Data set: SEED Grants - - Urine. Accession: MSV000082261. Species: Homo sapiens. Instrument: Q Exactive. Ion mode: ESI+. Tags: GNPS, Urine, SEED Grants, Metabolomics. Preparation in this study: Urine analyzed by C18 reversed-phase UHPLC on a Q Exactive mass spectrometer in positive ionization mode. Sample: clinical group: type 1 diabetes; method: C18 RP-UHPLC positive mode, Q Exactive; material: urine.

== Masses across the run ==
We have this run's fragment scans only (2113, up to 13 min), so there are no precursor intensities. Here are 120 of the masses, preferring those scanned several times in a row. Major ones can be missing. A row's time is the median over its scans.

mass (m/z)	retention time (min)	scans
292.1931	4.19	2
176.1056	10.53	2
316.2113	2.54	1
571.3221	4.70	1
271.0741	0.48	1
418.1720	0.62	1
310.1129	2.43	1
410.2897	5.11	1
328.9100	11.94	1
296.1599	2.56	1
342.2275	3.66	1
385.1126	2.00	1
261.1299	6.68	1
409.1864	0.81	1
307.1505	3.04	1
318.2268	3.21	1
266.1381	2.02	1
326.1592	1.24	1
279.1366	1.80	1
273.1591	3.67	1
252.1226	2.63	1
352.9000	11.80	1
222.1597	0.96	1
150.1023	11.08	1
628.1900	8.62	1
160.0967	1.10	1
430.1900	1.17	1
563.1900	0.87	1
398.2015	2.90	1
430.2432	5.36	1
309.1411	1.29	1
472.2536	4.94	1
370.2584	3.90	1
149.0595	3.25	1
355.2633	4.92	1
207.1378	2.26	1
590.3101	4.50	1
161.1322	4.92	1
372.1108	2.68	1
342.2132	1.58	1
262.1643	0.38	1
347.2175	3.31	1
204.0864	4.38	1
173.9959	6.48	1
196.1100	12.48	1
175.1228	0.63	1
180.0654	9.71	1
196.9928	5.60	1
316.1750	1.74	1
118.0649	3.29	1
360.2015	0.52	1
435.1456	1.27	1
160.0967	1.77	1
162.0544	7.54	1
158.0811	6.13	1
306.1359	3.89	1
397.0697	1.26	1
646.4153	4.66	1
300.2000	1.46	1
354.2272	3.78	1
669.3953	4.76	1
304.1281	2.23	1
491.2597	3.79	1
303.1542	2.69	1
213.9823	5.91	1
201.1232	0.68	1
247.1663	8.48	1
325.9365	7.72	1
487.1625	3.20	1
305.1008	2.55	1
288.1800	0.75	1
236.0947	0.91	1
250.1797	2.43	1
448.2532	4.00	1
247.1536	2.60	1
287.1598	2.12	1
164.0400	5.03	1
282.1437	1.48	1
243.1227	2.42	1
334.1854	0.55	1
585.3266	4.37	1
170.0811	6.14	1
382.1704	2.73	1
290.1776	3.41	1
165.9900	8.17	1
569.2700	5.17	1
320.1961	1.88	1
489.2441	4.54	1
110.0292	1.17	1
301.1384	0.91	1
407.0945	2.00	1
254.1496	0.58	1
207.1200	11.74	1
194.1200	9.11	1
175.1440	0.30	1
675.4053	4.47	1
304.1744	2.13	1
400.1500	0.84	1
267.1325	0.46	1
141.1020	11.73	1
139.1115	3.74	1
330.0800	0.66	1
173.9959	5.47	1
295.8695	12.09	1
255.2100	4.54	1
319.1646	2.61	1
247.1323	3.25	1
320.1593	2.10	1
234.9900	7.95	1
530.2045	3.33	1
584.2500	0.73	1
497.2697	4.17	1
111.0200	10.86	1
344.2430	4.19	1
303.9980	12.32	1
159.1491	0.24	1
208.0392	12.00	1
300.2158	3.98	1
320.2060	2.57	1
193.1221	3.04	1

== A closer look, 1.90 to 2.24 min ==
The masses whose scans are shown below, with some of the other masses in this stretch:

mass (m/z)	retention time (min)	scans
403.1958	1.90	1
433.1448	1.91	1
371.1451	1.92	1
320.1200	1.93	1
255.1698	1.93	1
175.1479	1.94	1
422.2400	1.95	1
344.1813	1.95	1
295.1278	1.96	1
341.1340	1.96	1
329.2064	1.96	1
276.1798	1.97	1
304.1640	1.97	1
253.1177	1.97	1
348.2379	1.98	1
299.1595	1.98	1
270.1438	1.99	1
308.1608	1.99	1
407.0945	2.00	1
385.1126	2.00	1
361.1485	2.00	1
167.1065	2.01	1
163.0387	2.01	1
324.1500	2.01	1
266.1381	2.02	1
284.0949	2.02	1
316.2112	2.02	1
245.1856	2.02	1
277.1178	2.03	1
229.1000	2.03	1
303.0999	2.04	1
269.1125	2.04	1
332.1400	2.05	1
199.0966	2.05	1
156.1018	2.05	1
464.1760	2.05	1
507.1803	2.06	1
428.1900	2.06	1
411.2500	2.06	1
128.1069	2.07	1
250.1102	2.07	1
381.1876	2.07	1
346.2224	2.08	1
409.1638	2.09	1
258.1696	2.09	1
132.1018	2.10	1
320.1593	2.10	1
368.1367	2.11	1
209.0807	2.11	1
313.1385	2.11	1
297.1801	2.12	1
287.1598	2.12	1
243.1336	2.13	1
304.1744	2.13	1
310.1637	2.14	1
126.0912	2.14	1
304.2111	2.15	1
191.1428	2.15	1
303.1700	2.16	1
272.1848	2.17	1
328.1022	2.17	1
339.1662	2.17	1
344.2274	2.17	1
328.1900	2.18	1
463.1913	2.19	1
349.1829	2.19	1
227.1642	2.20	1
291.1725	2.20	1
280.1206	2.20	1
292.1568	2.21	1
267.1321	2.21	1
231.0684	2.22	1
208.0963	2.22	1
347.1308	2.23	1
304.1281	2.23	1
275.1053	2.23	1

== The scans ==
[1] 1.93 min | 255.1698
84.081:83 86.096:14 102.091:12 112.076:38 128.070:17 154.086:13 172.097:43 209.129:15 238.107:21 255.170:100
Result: C13H23N2O3+; most likely C13H22N2O3 as [M+H]+. No structure assigned.
Fragment ions:
  84.081 C5H10N+
  86.096 C5H12N+
  102.091 C5H12NO+
  112.076 C6H10NO+
  128.070 C6H10NO2+
  154.086 C8H12NO2+
  172.097 C8H14NO3+ (C5H9N lost)
  209.129 C11H17N2O2+ (C2H6O lost)
  255.170 C13H23N2O3+ (precursor)

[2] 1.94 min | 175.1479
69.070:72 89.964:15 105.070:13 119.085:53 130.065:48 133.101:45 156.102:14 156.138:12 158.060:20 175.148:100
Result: Ion formula C13H19+; adduct and structure open.
Fragment ions:
  69.070 C5H9+
  105.070 C8H9+ (C5H10 lost)
  119.085 C9H11+ (C4H8 lost)
  133.101 C10H13+ (C3H6 lost)
  175.148 C13H19+ (precursor)

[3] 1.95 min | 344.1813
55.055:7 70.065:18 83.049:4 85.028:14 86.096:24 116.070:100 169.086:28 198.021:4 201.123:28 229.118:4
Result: C15H26N3O6+; most likely C15H25N3O6 as [M+H]+. No structure assigned. Likely class: Carboxylic acids and derivatives.
Fragment ions:
  55.055 C4H7+
  70.065 C4H8N+
  85.028 C4H5O2+
  86.096 C5H12N+
  116.070 C5H10NO2+
  169.086 C9H13O3+
  201.123 C9H17N2O3+

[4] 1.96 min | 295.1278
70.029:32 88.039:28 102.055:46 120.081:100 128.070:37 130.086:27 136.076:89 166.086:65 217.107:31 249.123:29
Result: C14H19N2O5+; most likely C14H18N2O5 as [M+H]+. No structure assigned.
Fragment ions:
  70.029 C3H4NO+
  88.039 C3H6NO2+
  102.055 C4H8NO2+
  120.081 C8H10N+
  128.070 C6H10NO2+
  130.086 C6H12NO2+
  136.076 C8H10NO+
  166.086 C9H12NO2+
  217.107 C10H17O5+ (C4H2N2 lost)
  249.123 C13H17N2O3+ (CH2O2 lost)

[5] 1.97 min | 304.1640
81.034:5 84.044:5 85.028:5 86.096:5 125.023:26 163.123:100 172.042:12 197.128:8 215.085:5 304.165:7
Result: Fragments with one fitting formula: 163.123 C10H15N2+, 125.023 C6H5O3+, 86.096 C5H12N+, 84.044 C4H6NO+, 81.034 C5H5O+.

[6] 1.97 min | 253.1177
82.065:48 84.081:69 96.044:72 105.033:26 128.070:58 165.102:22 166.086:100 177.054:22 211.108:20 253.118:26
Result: Ion formula C12H17N2O4+; adduct and structure open.
Fragment ions:
  82.065 C5H8N+
  84.081 C5H10N+
  96.044 C5H6NO+
  105.033 C7H5O+
  128.070 C6H10NO2+
  165.102 C9H13N2O+ (C3H4O3 lost)
  166.086 C9H12NO2+ (C3H5NO2 lost)
  177.054 C10H9O3+ (C2H8N2O lost)
  211.108 C10H15N2O3+ (C2H2O lost)
  253.118 C12H17N2O4+ (precursor)

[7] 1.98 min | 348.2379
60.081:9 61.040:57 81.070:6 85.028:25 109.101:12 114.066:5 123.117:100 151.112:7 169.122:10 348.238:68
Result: Ion formula probably C17H34NO6+. Another ion of the same compound would help confirm this.
Fragment ions:
  60.081 C3H10N+
  81.070 C6H9+
  85.028 C4H5O2+
  109.101 C8H13+
  123.117 C9H15+
  151.112 C10H15O+
  169.122 C10H17O2+
  348.238 C17H34NO6+ (precursor)

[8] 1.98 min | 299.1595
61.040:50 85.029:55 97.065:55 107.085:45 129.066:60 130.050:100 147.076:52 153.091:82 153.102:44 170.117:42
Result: C14H23N2O5+; most likely C14H22N2O5 as [M+H]+. No structure assigned.
Fragment ions:
  85.029 C4H5O2+
  97.065 C6H9O+
  107.085 C8H11+
  129.066 C5H9N2O2+
  130.050 C5H8NO3+
  147.076 C5H11N2O3+
  153.091 C9H13O2+
  153.102 C8H13N2O+
  170.117 C9H16NO2+

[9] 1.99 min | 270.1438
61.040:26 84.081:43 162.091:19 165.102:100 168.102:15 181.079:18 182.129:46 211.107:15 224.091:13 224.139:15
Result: Ion formula probably C12H20N3O4+.
Fragment ions:
  84.081 C5H10N+
  162.091 C10H12NO+
  165.102 C9H13N2O+
  168.102 C9H14NO2+
  182.129 C9H16N3O+ (C3H4O3 lost)
  211.107 C10H15N2O3+ (C2H5NO lost)
  224.091 C11H14NO4+ (CH6N2 lost)
  224.139 C11H18N3O2+ (CH2O2 lost)

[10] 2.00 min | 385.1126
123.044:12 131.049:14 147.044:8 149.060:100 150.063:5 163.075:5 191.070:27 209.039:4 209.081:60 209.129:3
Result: Ion formula C17H21O10+; adduct and structure open.
Fragment ions:
  123.044 C7H7O2+
  131.049 C9H7O+
  147.044 C9H7O2+
  149.060 C9H9O2+
  163.075 C10H11O2+
  191.070 C11H11O3+
  209.081 C11H13O4+

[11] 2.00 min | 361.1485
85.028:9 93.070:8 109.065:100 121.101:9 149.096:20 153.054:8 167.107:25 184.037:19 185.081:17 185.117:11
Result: C16H25O9+; most likely C16H24O9 as [M+H]+. No structure assigned.
Fragment ions:
  85.028 C4H5O2+
  93.070 C7H9+
  109.065 C7H9O+
  121.101 C9H13+
  149.096 C10H13O+
  153.054 C8H9O3+
  167.107 C10H15O2+
  184.037 C8H8O5+•
  185.081 C9H13O4+
  185.117 C10H17O3+

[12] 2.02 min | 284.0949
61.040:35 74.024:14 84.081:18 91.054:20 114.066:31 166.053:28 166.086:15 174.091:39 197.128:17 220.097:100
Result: C13H18NO4S+; most likely C13H17NO4S as [M+H]+. No structure assigned.
Fragment ions:
  74.024 C2H4NO2+
  84.081 C5H10N+
  91.054 C7H7+
  166.053 C5H12NO3S+
  166.086 C9H12NO2+
  174.091 C11H12NO+
  220.097 C12H14NO3+ (CH4OS lost)
Candidates for C13H17NO4S [M+H]+, with the chance of each:
  0.22 4-methylsulfinyl-2-[(2-phenylacetyl)amino]butanoic acid, CS(=O)CCC(NC(=O)Cc1ccccc1)C(=O)O (in silico)
  0.78 none of these

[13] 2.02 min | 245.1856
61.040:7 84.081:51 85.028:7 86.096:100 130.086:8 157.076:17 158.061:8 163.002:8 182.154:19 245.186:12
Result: C12H25N2O3+; most likely C12H24N2O3 as [M+H]+. No structure assigned.
Fragment ions:
  84.081 C5H10N+
  85.028 C4H5O2+
  86.096 C5H12N+
  130.086 C6H12NO2+
  182.154 C11H20NO+ (CH5NO2 lost)
  245.186 C12H25N2O3+ (precursor)

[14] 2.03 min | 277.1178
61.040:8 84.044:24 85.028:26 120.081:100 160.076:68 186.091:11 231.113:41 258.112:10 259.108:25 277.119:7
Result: C14H17N2O4+; most likely C14H16N2O4 as [M+H]+. No structure assigned. Likely class: Carboxylic acids and derivatives.
Fragment ions:
  84.044 C4H6NO+
  85.028 C4H5O2+
  120.081 C8H10N+
  160.076 C10H10NO+
  186.091 C12H12NO+ (C2H5NO3 lost)
  231.113 C13H15N2O2+ (CH2O2 lost)
  259.108 C14H15N2O3+ (H2O lost)
  277.119 C14H17N2O4+ (precursor)
Candidates for C14H16N2O4 [M+H]+, with the chance of each:
  0.17 3-(5-benzyl-3,6-dioxopiperazin-2-yl)propanoic acid, O=C(O)CCC1NC(=O)C(Cc2ccccc2)NC1=O
  0.83 none of these

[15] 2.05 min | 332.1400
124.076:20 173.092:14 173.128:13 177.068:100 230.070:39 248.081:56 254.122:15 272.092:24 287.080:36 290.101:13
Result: Fragments with one fitting formula: 173.128 C8H17N2O2+, 173.092 C7H13N2O3+, 124.076 C7H10NO+.

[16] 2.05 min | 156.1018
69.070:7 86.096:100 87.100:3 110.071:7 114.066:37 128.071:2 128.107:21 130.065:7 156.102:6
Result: Ion formula C8H14NO2+; adduct and structure open.
Fragment ions:
  69.070 C5H9+ (C3H5NO2 lost)
  86.096 C5H12N+ (C3H2O2 lost)
  128.107 C7H14NO+ (CO lost)
  156.102 C8H14NO2+ (precursor)
Candidates, with the chance of each:
  0.12 N-Acetyl-allo-isoleucine, CCC(C)C(NC(C)=O)C(=O)O as [M+H-H2O]+
  0.07 4-butyl-2-methyl-4H-1,3-oxazol-5-one, CCCCC1N=C(C)OC1=O as [M+H]+
  0.06 N-acetyl-l-leucine, CC(=O)NC(CC(C)C)C(=O)O as [M+H-H2O]+
  0.05 4-[(2S)-butan-2-yl]-2-methyl-4H-1,3-oxazol-5-one, CCC(C)C1N=C(C)OC1=O as [M+H]+
  0.04 2-methyl-4-(2-methylpropyl)-4H-1,3-oxazol-5-one, CC1=NC(CC(C)C)C(=O)O1 as [M+H]+
  0.66 none of these

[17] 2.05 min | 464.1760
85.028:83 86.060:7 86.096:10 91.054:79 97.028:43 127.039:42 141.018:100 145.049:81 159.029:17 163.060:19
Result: Ion formula C19H30NO12+; adduct and structure open.
Fragment ions:
  85.028 C4H5O2+
  91.054 C7H7+
  97.028 C5H5O2+
  127.039 C6H7O3+
  141.018 C6H5O4+
  145.049 C6H9O4+
  159.029 C6H7O5+
  163.060 C6H11O5+

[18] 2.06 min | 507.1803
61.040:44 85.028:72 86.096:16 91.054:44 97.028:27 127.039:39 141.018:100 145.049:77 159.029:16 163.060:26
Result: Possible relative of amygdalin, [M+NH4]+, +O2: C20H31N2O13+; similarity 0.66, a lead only. Tentative formulas, best first: C20H31N2O13+, score 0.44. Fragments with one fitting formula: 163.060 C6H11O5+, 145.049 C6H9O4+, 141.018 C6H5O4+, 127.039 C6H7O3+, 97.028 C5H5O2+, 91.054 C7H7+, 86.096 C5H12N+, 85.028 C4H5O2+. Possible markers: 163.060 (hexose oxonium), 91.054 (benzyl or tropylium), 86.096 (leucine or isoleucine immonium).

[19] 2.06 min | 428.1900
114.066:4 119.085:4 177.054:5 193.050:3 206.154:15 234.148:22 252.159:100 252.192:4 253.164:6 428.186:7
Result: Ion formula probably C20H30NO9+.
Fragment ions:
  177.054 C10H9O3+
  206.154 C13H20NO+
  252.159 C14H22NO3+

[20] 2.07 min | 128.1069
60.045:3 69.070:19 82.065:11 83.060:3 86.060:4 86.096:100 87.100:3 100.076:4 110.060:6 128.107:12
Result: Ion formula C7H14NO+; adduct and structure open.
Fragment ions:
  69.070 C5H9+ (C2H5NO lost)
  82.065 C5H8N+ (C2H6O lost)
  86.060 C4H8NO+ (C3H6 lost)
  86.096 C5H12N+ (C2H2O lost)
  128.107 C7H14NO+ (precursor)
Candidates, with the chance of each:
  0.24 3-Amino-5-methylhexanoic acid, CC(C)CC(N)CC(=O)O as [M+H-H2O]+
  0.05 4-butylazetidin-2-one, CCCCC1CC(=O)N1 as [M+H]+
  0.04 3-Amino-4-methylhexanoic acid, CCC(C)C(N)CC(=O)O as [M+H-H2O]+
  0.03 4-(2-methylpropyl)azetidin-2-one, CC(C)CC1CC(=O)N1 as [M+H]+
  0.64 none of these

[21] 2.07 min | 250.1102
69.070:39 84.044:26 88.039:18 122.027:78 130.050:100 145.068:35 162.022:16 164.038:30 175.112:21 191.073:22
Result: C10H20NO4S+; most likely C10H19NO4S as [M+H]+. No structure assigned.
Fragment ions:
  69.070 C5H9+
  84.044 C4H6NO+
  88.039 C3H6NO2+
  122.027 C3H8NO2S+
  130.050 C5H8NO3+
  145.068 C7H13OS+
  162.022 C5H8NO3S+ (C5H12O lost)
  164.038 C5H10NO3S+ (C5H10O lost)
  191.073 C8H15O3S+ (C2H5NO lost)

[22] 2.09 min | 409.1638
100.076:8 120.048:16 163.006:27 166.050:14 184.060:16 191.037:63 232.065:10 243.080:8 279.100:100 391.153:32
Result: C16H29N2O8S+; most likely C16H28N2O8S as [M+H]+. No structure assigned.
Fragment ions:
  100.076 C5H10NO+
  120.048 C4H10NOS+
  163.006 C5H7O4S+
  166.050 C8H8NO3+
  184.060 C8H10NO4+
  191.037 C7H11O4S+
  243.080 C10H15N2O3S+
  279.100 C10H19N2O5S+
  391.153 C16H27N2O7S+ (H2O lost)

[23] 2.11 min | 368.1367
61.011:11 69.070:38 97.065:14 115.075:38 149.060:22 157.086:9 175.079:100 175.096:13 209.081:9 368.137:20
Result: Formula C14H25NO8S ([M+H]+), rings plus double bonds: 3. No structure assigned.
Fragment ions:
  61.011 C2H5S+
  69.070 C5H9+
  97.065 C6H9O+
  115.075 C6H11O2+
  149.060 C9H9O2+
  157.086 C8H13O3+
  175.079 C8H15O2S+
  175.096 C8H15O4+
  209.081 C11H13O4+
  368.137 C14H26NO8S+ (precursor)

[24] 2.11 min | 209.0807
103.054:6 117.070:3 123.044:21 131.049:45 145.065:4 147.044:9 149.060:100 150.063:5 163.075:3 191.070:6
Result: Ion formula C11H13O4+; adduct and structure open.
Fragment ions:
  103.054 C8H7+
  123.044 C7H7O2+ (C4H6O2 lost)
  131.049 C9H7O+ (C2H6O3 lost)
  145.065 C10H9O+ (CH2O2 + H2O lost)
  147.044 C9H7O2+ (C2H6O2 lost)
  149.060 C9H9O2+ (C2H4O2 lost)
  191.070 C11H11O3+ (H2O lost)

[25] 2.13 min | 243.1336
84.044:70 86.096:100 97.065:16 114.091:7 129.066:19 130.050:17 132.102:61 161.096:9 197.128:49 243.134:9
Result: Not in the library, but it fragments like Pyroglutamylvaline (CC(C)C(NC(=O)C1CCC(=O)N1)C(=O)O) offset by +14.0157 = +CH2. That gives C11H18N2O4 ([M+H]+). The formula is firmer than the structure.
Fragment ions:
  84.044 C4H6NO+
  86.096 C5H12N+
  114.091 C6H12NO+
  129.066 C5H9N2O2+
  132.102 C6H14NO2+
  197.128 C10H17N2O2+ (CH2O2 lost)
  243.134 C11H19N2O4+ (precursor)

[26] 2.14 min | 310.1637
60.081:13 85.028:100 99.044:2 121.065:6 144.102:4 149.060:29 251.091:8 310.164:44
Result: Ion formula C16H24NO5+; adduct and structure open.
Fragment ions:
  60.081 C3H10N+
  85.028 C4H5O2+
  121.065 C8H9O+
  149.060 C9H9O2+
  251.091 C13H15O5+ (C3H9N lost)
  310.164 C16H24NO5+ (precursor)

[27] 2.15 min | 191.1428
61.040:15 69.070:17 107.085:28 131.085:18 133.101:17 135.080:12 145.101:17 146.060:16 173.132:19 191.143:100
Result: Ion formula C13H19O+; adduct and structure open.
Fragment ions:
  69.070 C5H9+
  107.085 C8H11+ (C5H8O lost)
  131.085 C10H11+ (C3H8O lost)
  133.101 C10H13+ (C3H6O lost)
  135.080 C9H11O+ (C4H8 lost)
  145.101 C11H13+ (C2H6O lost)
  173.132 C13H17+ (H2O lost)
  191.143 C13H19O+ (precursor)
Candidates for C13H18O [M+H]+, with the chance of each:
  0.19 10-Isopropenyl-3,7-cyclodecadien-1-one, C=C(C)C1CC=CCCC=CCC1=O
  0.07 4-but-3-enylidene-3,5,5-trimethylcyclohex-2-en-1-one, C=CCC=C1C(C)=CC(=O)CC1(C)C
  0.07 1,4,4,7a-tetramethyl-1,4,5,7a-tetrahydro-2H-inden-2-one, CC1C(=O)C=C2C(C)(C)CC=CC21C
  0.67 none of these

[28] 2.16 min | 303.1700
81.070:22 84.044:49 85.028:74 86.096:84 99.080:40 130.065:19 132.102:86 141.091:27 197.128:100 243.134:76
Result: Tentative formulas, best first: C17H23N2O3+, score 0.51. The first would be C17H22N2O3 as [M+H]+. Assuming C17H23N2O3+: fragment formulas: 197.128 C10H17N2O2+, 141.091 C8H13O2+, 132.102 C6H14NO2+, 130.065 C9H8N+, 99.080 C6H11O+, 86.096 C5H12N+, 85.028 C4H5O2+, 84.044 C4H6NO+, 81.070 C6H9+.

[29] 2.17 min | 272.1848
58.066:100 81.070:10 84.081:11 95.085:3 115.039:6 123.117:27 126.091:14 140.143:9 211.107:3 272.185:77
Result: C14H26NO4+; most likely C14H25NO4 as [M+H]+. No structure assigned.
Fragment ions:
  58.066 C3H8N+
  81.070 C6H9+
  84.081 C5H10N+
  115.039 C5H7O3+
  123.117 C9H15+
  126.091 C7H12NO+
  140.143 C9H18N+
  272.185 C14H26NO4+ (precursor)
Candidates for C14H25NO4 [M+H]+, with the chance of each:
  0.25 COC(=O)CCC(=O)OC1CC(C)(C)NC(C)(C)C1
  0.23 CC1(C)CC(OC(=O)CCCC(=O)O)CC(C)(C)N1
  0.04 CC(CC(=O)OC1CC(C)(C)NC(C)(C)C1)C(=O)O
  0.48 none of these

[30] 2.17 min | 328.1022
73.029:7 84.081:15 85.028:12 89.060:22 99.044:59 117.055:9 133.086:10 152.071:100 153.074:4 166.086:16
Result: Ion formula C14H18NO8+; adduct and structure open. Likely class: Organooxygen compounds.
Fragment ions:
  73.029 C3H5O2+
  84.081 C5H10N+
  85.028 C4H5O2+
  89.060 C4H9O2+
  99.044 C5H7O2+
  117.055 C5H9O3+
  133.086 C6H13O3+
  152.071 C8H10NO2+
  166.086 C9H12NO2+

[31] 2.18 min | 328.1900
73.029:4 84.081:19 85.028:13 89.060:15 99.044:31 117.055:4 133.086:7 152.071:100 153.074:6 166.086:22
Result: Ion formula probably C20H26NO3+.
Fragment ions:
  84.081 C5H10N+
  85.028 C4H5O2+
  99.044 C5H7O2+
  152.071 C8H10NO2+
  166.086 C9H12NO2+

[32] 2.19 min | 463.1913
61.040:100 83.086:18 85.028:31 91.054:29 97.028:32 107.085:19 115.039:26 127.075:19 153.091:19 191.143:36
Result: Tentative formulas, best first: C19H31N2O11+, score 0.85. The first would be C19H30N2O11 as [M+H]+. Assuming C19H31N2O11+: fragment formulas: 191.143 C13H19O+, 153.091 C9H13O2+, 127.075 C7H11O2+, 115.039 C5H7O3+, 107.085 C8H11+, 97.028 C5H5O2+, 91.054 C7H7+, 85.028 C4H5O2+, 83.086 C6H11+.

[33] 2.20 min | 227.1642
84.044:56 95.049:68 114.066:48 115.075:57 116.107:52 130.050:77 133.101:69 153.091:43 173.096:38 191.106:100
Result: Fragments with one fitting formula: 115.075 C6H11O2+, 95.049 C6H7O+.

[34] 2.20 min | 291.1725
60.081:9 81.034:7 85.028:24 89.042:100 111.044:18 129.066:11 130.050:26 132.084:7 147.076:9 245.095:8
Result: C13H27N2O3S+; most likely C13H26N2O3S as [M+H]+. No structure assigned. Likely class: Carboxylic acids and derivatives. This scan alone may not settle the call.
Fragment ions:
  60.081 C3H10N+
  81.034 C5H5O+
  85.028 C4H5O2+
  89.042 C4H9S+
  111.044 C6H7O2+
  129.066 C5H9N2O2+
  130.050 C5H8NO3+
  132.084 C6H14NS+
  147.076 C5H11N2O3+

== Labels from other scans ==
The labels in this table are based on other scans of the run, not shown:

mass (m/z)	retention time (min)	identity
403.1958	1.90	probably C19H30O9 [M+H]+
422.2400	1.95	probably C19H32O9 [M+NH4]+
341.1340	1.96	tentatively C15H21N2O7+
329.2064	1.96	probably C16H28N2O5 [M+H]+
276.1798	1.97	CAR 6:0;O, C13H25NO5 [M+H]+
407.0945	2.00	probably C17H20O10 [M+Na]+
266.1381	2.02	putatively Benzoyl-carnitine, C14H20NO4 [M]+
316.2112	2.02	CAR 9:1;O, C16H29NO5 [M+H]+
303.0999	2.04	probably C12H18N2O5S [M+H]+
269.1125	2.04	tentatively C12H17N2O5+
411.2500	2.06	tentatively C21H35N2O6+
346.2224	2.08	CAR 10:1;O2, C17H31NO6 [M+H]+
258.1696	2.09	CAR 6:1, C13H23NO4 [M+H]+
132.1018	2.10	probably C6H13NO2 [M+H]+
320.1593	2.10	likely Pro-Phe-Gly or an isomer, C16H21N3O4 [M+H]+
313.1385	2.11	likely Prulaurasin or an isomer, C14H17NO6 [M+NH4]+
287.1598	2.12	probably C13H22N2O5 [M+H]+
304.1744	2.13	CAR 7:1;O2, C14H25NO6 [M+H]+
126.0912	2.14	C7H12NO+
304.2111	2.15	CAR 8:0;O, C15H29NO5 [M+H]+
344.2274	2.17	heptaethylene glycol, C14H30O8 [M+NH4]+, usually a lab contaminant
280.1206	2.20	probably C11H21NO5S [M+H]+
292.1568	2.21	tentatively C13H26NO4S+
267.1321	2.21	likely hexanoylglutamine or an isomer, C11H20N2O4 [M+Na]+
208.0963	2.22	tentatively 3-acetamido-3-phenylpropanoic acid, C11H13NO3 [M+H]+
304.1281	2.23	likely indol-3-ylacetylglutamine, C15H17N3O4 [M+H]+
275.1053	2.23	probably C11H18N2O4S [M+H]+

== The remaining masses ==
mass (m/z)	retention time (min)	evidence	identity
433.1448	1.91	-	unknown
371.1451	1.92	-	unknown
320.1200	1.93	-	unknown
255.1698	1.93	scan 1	probably C13H22N2O3 [M+H]+
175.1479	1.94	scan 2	C13H19+
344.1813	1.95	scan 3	probably C15H25N3O6 [M+H]+
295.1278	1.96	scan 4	probably C14H18N2O5 [M+H]+
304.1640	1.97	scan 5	unknown
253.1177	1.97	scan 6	C12H17N2O4+
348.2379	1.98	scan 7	tentatively C17H34NO6+
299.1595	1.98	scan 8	probably C14H22N2O5 [M+H]+
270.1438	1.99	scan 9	tentatively C12H20N3O4+
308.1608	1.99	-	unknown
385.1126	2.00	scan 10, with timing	probably [M+H]+ of the molecule that gives 407.0945 (C17H20O10)
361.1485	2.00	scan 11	probably C16H24O9 [M+H]+
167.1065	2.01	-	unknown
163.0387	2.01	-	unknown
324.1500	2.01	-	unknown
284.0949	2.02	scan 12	probably C13H17NO4S [M+H]+
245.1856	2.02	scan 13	probably C12H24N2O3 [M+H]+
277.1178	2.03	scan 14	probably C14H16N2O4 [M+H]+
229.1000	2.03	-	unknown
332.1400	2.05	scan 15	unknown
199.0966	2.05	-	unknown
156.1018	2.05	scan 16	C8H14NO2+
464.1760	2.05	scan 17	C19H30NO12+
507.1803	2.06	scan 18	unknown
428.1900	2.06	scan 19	tentatively C20H30NO9+
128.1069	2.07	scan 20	C7H14NO+
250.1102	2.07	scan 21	probably C10H19NO4S [M+H]+
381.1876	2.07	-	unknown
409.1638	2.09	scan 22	probably C16H28N2O8S [M+H]+
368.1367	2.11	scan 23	probably C14H25NO8S [M+H]+
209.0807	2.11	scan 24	C11H13O4+
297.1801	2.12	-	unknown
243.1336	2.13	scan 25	probably C11H18N2O4 [M+H]+
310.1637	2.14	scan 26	C16H24NO5+
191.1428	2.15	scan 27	C13H19O+
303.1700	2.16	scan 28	unknown
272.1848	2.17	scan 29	probably C14H25NO4 [M+H]+
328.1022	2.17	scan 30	C14H18NO8+
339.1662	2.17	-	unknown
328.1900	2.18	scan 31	tentatively C20H26NO3+
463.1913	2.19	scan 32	unknown
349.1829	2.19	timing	probably [M+Na]+ of the molecule that gives 344.2274 (heptaethylene glycol), usually a lab contaminant
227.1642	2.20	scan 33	unknown
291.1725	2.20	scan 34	probably C13H26N2O3S [M+H]+
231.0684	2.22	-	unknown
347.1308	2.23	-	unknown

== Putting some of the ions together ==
- At 2.00 min, 2 masses probably come from one molecule, C17H20O10: 407.0945 [M+Na]+ and 385.1126 [M+H]+.
- At 2.17 min, 2 masses probably come from one molecule, heptaethylene glycol (C14H30O8), usually a lab contaminant: 344.2274 [M+NH4]+ and 349.1829 [M+Na]+.